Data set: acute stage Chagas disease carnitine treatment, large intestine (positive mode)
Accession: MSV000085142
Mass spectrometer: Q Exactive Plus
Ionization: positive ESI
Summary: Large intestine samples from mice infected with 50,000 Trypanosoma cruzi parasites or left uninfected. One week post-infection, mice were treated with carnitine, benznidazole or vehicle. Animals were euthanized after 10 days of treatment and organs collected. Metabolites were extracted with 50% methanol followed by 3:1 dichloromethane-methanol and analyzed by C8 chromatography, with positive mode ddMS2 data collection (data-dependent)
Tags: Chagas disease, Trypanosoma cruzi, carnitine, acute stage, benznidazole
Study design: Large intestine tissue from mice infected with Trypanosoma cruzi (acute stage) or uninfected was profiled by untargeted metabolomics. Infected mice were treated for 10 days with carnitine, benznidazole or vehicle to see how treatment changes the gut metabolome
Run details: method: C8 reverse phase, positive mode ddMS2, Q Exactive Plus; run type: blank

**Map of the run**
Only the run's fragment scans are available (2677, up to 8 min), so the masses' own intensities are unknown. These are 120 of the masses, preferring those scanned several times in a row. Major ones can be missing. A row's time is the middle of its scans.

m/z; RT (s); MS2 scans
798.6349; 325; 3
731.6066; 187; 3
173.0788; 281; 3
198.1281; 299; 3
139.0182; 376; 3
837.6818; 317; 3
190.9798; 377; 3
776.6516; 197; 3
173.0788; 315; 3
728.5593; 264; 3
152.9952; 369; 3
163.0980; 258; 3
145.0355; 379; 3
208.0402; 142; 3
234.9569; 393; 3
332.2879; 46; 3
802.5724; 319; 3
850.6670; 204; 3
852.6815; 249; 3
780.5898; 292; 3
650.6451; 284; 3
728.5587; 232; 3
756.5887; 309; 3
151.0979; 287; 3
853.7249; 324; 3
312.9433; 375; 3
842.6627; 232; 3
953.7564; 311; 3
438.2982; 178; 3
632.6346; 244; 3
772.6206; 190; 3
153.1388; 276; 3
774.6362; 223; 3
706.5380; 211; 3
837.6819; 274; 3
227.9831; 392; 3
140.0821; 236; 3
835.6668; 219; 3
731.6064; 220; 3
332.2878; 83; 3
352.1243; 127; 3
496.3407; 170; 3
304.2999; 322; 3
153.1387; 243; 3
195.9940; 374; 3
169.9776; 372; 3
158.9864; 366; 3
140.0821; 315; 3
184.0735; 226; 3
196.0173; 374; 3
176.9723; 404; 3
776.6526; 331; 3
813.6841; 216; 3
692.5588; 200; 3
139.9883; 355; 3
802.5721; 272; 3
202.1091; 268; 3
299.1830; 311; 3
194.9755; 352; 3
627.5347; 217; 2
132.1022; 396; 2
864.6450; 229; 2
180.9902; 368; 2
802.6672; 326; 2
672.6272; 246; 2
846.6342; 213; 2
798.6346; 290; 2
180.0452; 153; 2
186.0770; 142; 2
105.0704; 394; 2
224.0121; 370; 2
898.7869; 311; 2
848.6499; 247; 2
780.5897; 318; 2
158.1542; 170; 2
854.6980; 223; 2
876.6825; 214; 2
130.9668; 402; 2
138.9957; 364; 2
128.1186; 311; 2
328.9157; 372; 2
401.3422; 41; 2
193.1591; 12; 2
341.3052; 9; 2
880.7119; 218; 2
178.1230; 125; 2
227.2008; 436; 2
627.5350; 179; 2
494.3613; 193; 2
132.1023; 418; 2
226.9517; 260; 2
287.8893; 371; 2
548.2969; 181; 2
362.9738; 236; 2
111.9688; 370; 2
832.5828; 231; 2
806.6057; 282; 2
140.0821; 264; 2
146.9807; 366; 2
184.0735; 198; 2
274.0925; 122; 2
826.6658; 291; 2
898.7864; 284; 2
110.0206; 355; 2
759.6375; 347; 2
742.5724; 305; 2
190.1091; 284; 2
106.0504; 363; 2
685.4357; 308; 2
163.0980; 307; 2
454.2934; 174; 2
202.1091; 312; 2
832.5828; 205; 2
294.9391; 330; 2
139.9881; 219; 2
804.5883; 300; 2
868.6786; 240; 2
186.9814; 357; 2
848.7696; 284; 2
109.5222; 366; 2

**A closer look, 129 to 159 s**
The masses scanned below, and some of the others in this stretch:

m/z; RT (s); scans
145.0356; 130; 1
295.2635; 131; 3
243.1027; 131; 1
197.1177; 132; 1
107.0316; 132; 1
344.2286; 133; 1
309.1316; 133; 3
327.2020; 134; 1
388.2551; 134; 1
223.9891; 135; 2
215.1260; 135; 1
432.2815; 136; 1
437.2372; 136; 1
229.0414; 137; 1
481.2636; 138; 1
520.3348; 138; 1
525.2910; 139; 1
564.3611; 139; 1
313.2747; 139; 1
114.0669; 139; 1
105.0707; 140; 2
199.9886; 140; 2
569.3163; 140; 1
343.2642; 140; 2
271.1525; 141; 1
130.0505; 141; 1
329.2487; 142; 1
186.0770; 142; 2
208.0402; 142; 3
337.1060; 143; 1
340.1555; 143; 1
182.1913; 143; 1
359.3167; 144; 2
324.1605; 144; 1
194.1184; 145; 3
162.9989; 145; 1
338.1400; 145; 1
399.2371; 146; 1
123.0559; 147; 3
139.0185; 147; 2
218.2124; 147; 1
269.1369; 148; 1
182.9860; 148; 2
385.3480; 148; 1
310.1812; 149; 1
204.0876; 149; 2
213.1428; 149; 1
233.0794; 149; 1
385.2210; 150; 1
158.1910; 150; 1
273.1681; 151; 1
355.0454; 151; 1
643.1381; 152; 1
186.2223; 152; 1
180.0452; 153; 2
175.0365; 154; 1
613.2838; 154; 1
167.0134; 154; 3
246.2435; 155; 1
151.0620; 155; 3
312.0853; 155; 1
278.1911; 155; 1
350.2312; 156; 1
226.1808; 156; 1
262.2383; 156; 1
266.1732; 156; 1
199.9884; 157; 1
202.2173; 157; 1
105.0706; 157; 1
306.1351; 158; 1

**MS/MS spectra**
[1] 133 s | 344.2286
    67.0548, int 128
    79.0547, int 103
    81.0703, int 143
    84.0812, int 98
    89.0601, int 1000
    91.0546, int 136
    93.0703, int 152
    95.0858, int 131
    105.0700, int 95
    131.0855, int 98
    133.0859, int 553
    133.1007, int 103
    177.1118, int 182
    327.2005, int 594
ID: Tentatively heptaethylene glycol, OCCOCCOCCOCCOCCOCCOCCO (C14H30O8, [M+NH4]+). A better scan would help confirm this.
Chance of each structure for C14H30O8 [M+NH4]+:
- heptaethylene glycol, OCCOCCOCCOCCOCCOCCOCCO (0.52)
- not listed (0.48)
Peak formulas, by exact mass:
- 67.0548: C5H7+
- 79.0547: C6H7+
- 81.0703: C6H9+
- 89.0601: C4H9O2+
- 91.0546: C7H7+
- 93.0703: C7H9+
- 95.0858: C7H11+
- 105.0700: C8H9+
- 131.0855: C10H11+
- 133.0859: C6H13O3+
- 133.1007: C10H13+
- 177.1118: C8H17O4+

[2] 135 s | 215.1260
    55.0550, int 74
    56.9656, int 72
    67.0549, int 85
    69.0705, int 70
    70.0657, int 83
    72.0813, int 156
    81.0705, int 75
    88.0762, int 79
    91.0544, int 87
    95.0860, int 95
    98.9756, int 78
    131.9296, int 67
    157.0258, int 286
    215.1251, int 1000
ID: Small ions: 72.0813 C4H10N+, 70.0657 C4H8N+. Possible markers: 70.0657 (proline immonium).

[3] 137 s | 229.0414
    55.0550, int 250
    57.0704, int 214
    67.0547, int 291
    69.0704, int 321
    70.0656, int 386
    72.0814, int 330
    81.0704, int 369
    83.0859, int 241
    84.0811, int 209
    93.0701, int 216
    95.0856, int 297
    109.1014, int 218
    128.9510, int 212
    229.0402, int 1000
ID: Small ions: 70.0656 C4H8N+. Possible markers: 70.0656 (proline immonium). Candidate ion formulas, none certain: C7H14KN2O2S+ 0.18.

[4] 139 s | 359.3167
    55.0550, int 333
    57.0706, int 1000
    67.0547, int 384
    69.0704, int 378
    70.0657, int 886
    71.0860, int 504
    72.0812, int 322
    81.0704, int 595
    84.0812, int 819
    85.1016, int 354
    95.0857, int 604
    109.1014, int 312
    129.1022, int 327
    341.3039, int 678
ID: Small ions: 129.1022 C6H13N2O+, 109.1014 C8H13+, 95.0857 C7H11+, 85.1016 C6H13+, 84.0812 C5H10N+, 81.0704 C6H9+, 72.0812 C4H10N+, 71.0860 C5H11+, 70.0657 C4H8N+, 69.0704 C5H9+, 67.0547 C5H7+. Possible markers: 84.0812 (lysine or pipecolate immonium), 70.0657 (proline immonium).

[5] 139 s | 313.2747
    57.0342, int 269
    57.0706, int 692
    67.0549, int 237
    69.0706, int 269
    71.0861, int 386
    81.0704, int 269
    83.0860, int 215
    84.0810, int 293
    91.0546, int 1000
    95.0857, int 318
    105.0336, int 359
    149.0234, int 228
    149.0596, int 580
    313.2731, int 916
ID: Small ions: 95.0857 C7H11+, 91.0546 C7H7+, 84.0810 C5H10N+, 83.0860 C6H11+, 81.0704 C6H9+, 71.0861 C5H11+, 67.0549 C5H7+. Possible markers: 91.0546 (benzyl or tropylium), 84.0810 (lysine or pipecolate immonium).

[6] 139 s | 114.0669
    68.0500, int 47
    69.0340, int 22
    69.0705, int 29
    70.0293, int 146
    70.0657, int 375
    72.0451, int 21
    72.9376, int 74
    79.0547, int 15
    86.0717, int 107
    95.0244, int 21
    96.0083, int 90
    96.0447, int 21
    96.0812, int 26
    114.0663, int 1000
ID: Precursor loses CO to 86.0717. Small ions: 86.0717 C3H8N3+, 70.0657 C4H8N+, 70.0293 C3H4NO+, 69.0705 C5H9+, 69.0340 C4H5O+, 68.0500 C4H6N+. Possible markers: 70.0657 (proline immonium).

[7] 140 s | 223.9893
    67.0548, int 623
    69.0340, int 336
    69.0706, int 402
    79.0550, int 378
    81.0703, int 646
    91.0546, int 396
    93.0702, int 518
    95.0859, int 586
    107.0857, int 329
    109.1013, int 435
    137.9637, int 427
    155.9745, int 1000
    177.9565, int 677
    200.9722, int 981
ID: Reads as inorganic or metal-containing ion. A better scan would help confirm this.

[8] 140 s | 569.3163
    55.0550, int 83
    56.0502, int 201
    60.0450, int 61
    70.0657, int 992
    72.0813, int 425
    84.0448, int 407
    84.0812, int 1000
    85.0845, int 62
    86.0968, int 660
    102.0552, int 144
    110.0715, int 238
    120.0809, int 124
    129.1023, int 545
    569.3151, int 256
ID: Small ions: 129.1023 C6H13N2O+, 120.0809 C8H10N+, 110.0715 C5H8N3+, 102.0552 C4H8NO2+, 86.0968 C5H12N+, 84.0812 C5H10N+, 84.0448 C4H6NO+, 72.0813 C4H10N+, 70.0657 C4H8N+, 60.0450 C2H6NO+. Possible markers: 110.0715 (histidine immonium), 86.0968 (leucine or isoleucine immonium), 84.0812 (lysine or pipecolate immonium). Candidate ion formulas, none certain: C39H41N2O2+ 0.28; C31H45N4O4S+ 0.14.

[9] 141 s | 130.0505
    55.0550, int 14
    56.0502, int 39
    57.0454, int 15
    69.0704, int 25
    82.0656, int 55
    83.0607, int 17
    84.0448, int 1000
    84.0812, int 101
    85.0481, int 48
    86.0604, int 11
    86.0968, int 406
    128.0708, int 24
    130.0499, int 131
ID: [M+H]+ of C5H7NO3; probably Pyroglutamic acid, O=C1CCC(C(=O)O)N1 or a near isomer.
Chance of each structure for C5H7NO3 [M+H]+:
- Pyroglutamic acid, O=C1CCC(C(=O)O)N1 (0.39)
- 4-hydroxy-2,3-dihydro-1H-pyrrole-2-carboxylic acid, O=C(O)C1CC(O)=CN1 (0.03)
- not listed (0.58)
Peak formulas, by exact mass:
- 84.0448: C4H6NO+ loss of CH2O2
- 130.0499: C5H8NO3+ (precursor)

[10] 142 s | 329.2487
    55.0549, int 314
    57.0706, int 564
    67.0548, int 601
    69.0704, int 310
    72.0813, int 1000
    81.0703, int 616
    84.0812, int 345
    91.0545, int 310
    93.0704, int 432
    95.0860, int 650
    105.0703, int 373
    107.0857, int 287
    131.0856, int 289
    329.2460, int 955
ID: Small ions: 131.0856 C10H11+, 107.0857 C8H11+, 105.0703 C8H9+, 95.0860 C7H11+, 93.0704 C7H9+, 91.0545 C7H7+, 84.0812 C5H10N+, 81.0703 C6H9+, 72.0813 C4H10N+, 69.0704 C5H9+, 67.0548 C5H7+. Possible markers: 91.0545 (benzyl or tropylium), 84.0812 (lysine or pipecolate immonium).

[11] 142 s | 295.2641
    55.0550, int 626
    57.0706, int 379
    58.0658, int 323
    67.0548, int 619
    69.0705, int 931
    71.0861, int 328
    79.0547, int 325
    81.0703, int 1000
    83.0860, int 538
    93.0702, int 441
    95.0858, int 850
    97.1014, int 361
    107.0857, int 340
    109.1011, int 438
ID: Small ions: 109.1011 C8H13+, 107.0857 C8H11+, 97.1014 C7H13+, 95.0858 C7H11+, 93.0702 C7H9+, 83.0860 C6H11+, 81.0703 C6H9+, 79.0547 C6H7+, 71.0861 C5H11+, 69.0705 C5H9+, 67.0548 C5H7+.

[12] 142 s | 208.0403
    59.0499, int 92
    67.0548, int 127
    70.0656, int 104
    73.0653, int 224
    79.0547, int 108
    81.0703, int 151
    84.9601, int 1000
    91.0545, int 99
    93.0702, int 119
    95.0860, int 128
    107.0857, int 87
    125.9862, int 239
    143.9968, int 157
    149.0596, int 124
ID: Small ions: 73.0653 C4H9O+, 70.0656 C4H8N+.

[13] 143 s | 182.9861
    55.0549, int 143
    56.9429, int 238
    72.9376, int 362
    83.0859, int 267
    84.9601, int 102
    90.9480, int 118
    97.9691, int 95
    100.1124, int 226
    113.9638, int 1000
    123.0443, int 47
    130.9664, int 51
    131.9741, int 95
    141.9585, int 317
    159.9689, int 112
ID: Reads as inorganic or metal-containing ion.

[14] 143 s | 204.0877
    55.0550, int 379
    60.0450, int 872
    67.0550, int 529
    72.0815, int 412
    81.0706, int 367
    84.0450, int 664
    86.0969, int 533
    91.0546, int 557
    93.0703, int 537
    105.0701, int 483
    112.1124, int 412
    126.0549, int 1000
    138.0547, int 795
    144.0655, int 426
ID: Small ions: 144.0655 C6H10NO3+, 126.0549 C6H8NO2+, 86.0969 C5H12N+, 84.0450 C4H6NO+. Possible markers: 86.0969 (leucine or isoleucine immonium), 84.0450 (glutamate or glutamine fragment).

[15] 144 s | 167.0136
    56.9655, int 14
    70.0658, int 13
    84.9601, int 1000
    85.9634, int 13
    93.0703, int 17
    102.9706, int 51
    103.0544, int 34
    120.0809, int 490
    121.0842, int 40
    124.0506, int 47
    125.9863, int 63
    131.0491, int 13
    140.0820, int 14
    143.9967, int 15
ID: Probably not a sample metabolite as such: calcium adduct ion, CaC5H7N2O2+.

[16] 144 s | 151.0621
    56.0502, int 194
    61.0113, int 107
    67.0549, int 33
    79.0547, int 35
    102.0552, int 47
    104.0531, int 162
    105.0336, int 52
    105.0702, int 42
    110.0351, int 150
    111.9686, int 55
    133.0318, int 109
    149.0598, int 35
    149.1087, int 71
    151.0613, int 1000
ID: The ion is C6H7N4O+.

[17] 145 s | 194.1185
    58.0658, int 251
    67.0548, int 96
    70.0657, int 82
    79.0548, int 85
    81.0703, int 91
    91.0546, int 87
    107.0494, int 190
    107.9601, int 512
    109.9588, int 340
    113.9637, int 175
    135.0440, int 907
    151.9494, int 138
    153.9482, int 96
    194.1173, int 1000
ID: C11H16NO2+; most likely C11H15NO2 as [M+H]+. No structure assigned.
Peak formulas, by exact mass:
- 58.0658: C3H8N+
- 67.0548: C5H7+
- 70.0657: C4H8N+
- 79.0548: C6H7+
- 81.0703: C6H9+
- 91.0546: C7H7+
- 107.0494: C7H7O+ loss of C4H9NO
- 135.0440: C8H7O2+ loss of C3H9N
- 194.1173: C11H16NO2+ (precursor)

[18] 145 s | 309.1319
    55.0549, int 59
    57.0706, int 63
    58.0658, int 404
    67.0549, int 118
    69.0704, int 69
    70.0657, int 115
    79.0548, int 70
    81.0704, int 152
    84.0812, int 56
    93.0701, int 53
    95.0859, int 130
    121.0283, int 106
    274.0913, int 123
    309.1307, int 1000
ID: Small ions: 121.0283 C7H5O2+, 95.0859 C7H11+, 93.0701 C7H9+, 84.0812 C5H10N+, 81.0704 C6H9+, 79.0548 C6H7+, 70.0657 C4H8N+, 69.0704 C5H9+. Possible markers: 70.0657 (proline immonium).

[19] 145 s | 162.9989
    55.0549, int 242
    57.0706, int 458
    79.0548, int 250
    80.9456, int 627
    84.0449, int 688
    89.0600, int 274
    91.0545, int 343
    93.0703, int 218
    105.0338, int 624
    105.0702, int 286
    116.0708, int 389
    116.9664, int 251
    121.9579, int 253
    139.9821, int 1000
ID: Reads as inorganic or metal-containing ion. A better scan would help confirm this.

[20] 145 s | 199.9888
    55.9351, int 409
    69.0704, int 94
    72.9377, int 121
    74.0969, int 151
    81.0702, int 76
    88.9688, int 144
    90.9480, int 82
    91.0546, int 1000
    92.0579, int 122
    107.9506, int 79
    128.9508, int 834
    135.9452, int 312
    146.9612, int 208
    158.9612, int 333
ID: Probably not a sample metabolite as such: iron adduct ion, FeC5H8N2O3+.

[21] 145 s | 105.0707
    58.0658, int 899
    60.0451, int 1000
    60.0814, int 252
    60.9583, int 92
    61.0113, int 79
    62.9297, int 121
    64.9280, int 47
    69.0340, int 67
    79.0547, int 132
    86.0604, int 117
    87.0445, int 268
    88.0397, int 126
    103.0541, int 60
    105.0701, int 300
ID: Small ions: 103.0541 C8H7+, 79.0547 C6H7+.

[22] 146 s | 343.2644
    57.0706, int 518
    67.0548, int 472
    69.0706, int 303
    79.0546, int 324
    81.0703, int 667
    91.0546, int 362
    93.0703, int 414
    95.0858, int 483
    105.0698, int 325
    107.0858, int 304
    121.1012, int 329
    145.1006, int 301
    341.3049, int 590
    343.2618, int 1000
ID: Small ions: 107.0858 C8H11+, 105.0698 C8H9+, 95.0858 C7H11+, 93.0703 C7H9+, 91.0546 C7H7+, 81.0703 C6H9+, 79.0546 C6H7+, 67.0548 C5H7+. Possible markers: 91.0546 (benzyl or tropylium).

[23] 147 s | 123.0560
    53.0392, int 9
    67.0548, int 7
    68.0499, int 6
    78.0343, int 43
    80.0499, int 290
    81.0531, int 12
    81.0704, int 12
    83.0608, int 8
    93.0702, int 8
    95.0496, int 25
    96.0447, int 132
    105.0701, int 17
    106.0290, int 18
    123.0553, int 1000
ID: Precursor loses HCN to 96.0447, HNCO to 80.0499, CH3NO to 78.0343. Small ions: 96.0447 C5H6NO+, 95.0496 C6H7O+, 80.0499 C5H6N+, 78.0343 C5H4N+.

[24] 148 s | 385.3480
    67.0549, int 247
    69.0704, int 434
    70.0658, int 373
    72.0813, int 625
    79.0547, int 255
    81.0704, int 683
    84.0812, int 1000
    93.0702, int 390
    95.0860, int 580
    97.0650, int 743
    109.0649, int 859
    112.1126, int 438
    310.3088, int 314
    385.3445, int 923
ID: Small ions: 112.1126 C7H14N+, 109.0649 C7H9O+, 97.0650 C6H9O+, 95.0860 C7H11+, 93.0702 C7H9+, 84.0812 C5H10N+, 81.0704 C6H9+, 79.0547 C6H7+, 72.0813 C4H10N+, 69.0704 C5H9+. Possible markers: 84.0812 (lysine or pipecolate immonium).

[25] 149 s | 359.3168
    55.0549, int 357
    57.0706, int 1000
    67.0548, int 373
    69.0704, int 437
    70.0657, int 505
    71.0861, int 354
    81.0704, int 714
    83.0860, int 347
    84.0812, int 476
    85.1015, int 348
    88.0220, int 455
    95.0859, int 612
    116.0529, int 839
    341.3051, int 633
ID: Small ions: 95.0859 C7H11+, 85.1015 C6H13+, 84.0812 C5H10N+, 83.0860 C6H11+, 81.0704 C6H9+, 71.0861 C5H11+, 70.0657 C4H8N+, 69.0704 C5H9+, 67.0548 C5H7+. Possible markers: 84.0812 (lysine or pipecolate immonium), 70.0657 (proline immonium).

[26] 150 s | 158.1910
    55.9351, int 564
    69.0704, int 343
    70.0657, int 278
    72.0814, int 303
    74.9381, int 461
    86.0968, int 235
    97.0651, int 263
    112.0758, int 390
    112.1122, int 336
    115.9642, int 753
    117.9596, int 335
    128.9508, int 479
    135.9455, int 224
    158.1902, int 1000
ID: Best ion formula, uncertain: C10H24N+. This spectrum alone may not be enough to confirm it. Some main peaks are unassigned, so the spectrum may be mixed.

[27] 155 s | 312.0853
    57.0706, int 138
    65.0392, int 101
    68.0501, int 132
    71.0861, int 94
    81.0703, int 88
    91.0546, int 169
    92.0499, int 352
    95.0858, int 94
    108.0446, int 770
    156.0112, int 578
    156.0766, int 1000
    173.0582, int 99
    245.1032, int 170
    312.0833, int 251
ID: Small ions: 108.0446 C6H6NO+, 95.0858 C7H11+, 92.0499 C6H6N+, 91.0546 C7H7+, 81.0703 C6H9+, 71.0861 C5H11+, 68.0501 C4H6N+, 65.0392 C5H5+. Possible markers: 91.0546 (benzyl or tropylium).

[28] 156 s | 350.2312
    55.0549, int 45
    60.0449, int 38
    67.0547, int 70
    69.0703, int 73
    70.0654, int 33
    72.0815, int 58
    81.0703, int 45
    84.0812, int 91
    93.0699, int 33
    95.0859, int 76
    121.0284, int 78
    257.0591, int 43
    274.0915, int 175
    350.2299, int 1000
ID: Small ions: 121.0284 C7H5O2+, 95.0859 C7H11+, 93.0699 C7H9+, 84.0812 C5H10N+, 81.0703 C6H9+, 70.0654 C4H8N+, 69.0703 C5H9+, 67.0547 C5H7+, 60.0449 C2H6NO+. Possible markers: 84.0812 (lysine or pipecolate immonium), 70.0654 (proline immonium).

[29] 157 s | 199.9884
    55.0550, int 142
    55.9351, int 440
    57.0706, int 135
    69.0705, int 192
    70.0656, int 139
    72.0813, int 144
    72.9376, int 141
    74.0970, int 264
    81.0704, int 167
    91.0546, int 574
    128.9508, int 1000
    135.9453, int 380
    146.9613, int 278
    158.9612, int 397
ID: Probably not a sample metabolite as such: iron adduct ion, FeC5H8N2O3+.

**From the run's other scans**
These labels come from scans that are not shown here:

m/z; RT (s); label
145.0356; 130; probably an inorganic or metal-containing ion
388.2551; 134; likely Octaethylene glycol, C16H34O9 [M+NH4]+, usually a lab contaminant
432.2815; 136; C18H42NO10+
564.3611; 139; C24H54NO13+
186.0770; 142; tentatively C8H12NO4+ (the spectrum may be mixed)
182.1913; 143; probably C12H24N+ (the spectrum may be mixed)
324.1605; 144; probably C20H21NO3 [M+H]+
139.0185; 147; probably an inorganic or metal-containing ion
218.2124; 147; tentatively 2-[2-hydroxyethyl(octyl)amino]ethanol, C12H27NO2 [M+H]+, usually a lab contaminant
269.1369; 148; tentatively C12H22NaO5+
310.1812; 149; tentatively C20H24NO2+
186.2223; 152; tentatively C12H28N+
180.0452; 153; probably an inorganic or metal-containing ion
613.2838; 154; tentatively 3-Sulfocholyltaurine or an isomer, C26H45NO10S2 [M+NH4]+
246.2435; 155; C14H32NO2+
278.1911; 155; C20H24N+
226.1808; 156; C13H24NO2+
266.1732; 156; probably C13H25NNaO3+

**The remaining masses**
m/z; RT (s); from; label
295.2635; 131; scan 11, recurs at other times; no label (perhaps background, or a peak's tail)
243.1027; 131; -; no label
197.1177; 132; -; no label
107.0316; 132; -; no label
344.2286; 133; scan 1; tentatively heptaethylene glycol, C14H30O8 [M+NH4]+, usually a lab contaminant
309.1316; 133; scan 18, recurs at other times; no label (perhaps background, or a peak's tail)
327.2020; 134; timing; probably [M+H]+ of the molecule that gives 344.2286 (tentatively heptaethylene glycol), usually a lab contaminant
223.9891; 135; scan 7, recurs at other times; probably an inorganic or metal-containing ion (perhaps background, or a peak's tail)
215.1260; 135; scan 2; no label
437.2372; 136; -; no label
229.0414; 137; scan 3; no label
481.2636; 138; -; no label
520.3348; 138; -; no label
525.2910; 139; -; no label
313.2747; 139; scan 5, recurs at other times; no label (perhaps background, or a peak's tail)
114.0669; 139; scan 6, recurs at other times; no label (perhaps background, or a peak's tail)
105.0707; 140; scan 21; no label
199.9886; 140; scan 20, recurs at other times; probably an iron adduct ion (perhaps background, or a peak's tail)
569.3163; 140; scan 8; no label
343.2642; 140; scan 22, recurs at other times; no label (perhaps background, or a peak's tail)
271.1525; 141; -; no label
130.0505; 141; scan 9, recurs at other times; likely Pyroglutamic acid or an isomer, C5H7NO3 [M+H]+ (perhaps background, or a peak's tail)
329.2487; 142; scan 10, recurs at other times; no label (perhaps background, or a peak's tail)
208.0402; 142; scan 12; no label
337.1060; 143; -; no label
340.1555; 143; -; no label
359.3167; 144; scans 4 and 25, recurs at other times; no label (perhaps background, or a peak's tail)
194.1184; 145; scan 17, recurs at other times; probably C11H15NO2 [M+H]+ (perhaps background, or a peak's tail)
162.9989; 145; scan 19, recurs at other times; probably an inorganic or metal-containing ion (perhaps background, or a peak's tail)
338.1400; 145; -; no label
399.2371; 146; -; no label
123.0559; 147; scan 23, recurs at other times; no label (perhaps background, or a peak's tail)
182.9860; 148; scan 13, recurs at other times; probably an inorganic or metal-containing ion (perhaps background, or a peak's tail)
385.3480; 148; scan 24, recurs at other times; no label (perhaps background, or a peak's tail)
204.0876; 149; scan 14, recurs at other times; no label (perhaps background, or a peak's tail)
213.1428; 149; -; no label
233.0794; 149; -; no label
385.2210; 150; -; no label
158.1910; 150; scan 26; tentatively C10H24N+ (the spectrum may be mixed)
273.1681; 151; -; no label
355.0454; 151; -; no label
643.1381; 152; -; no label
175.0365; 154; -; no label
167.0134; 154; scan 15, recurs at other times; probably a calcium adduct ion (perhaps background, or a peak's tail)
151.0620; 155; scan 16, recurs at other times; probably C6H7N4O+ (perhaps background, or a peak's tail)
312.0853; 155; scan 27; no label
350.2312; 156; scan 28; no label
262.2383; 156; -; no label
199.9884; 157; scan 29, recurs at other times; probably an iron adduct ion (perhaps background, or a peak's tail)
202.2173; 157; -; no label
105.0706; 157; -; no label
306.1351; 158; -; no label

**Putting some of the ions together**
- At 133 s, 2 masses probably come from one molecule, tentatively heptaethylene glycol (C14H30O8), usually a lab contaminant: 344.2286 [M+NH4]+ and 327.2020 [M+H]+.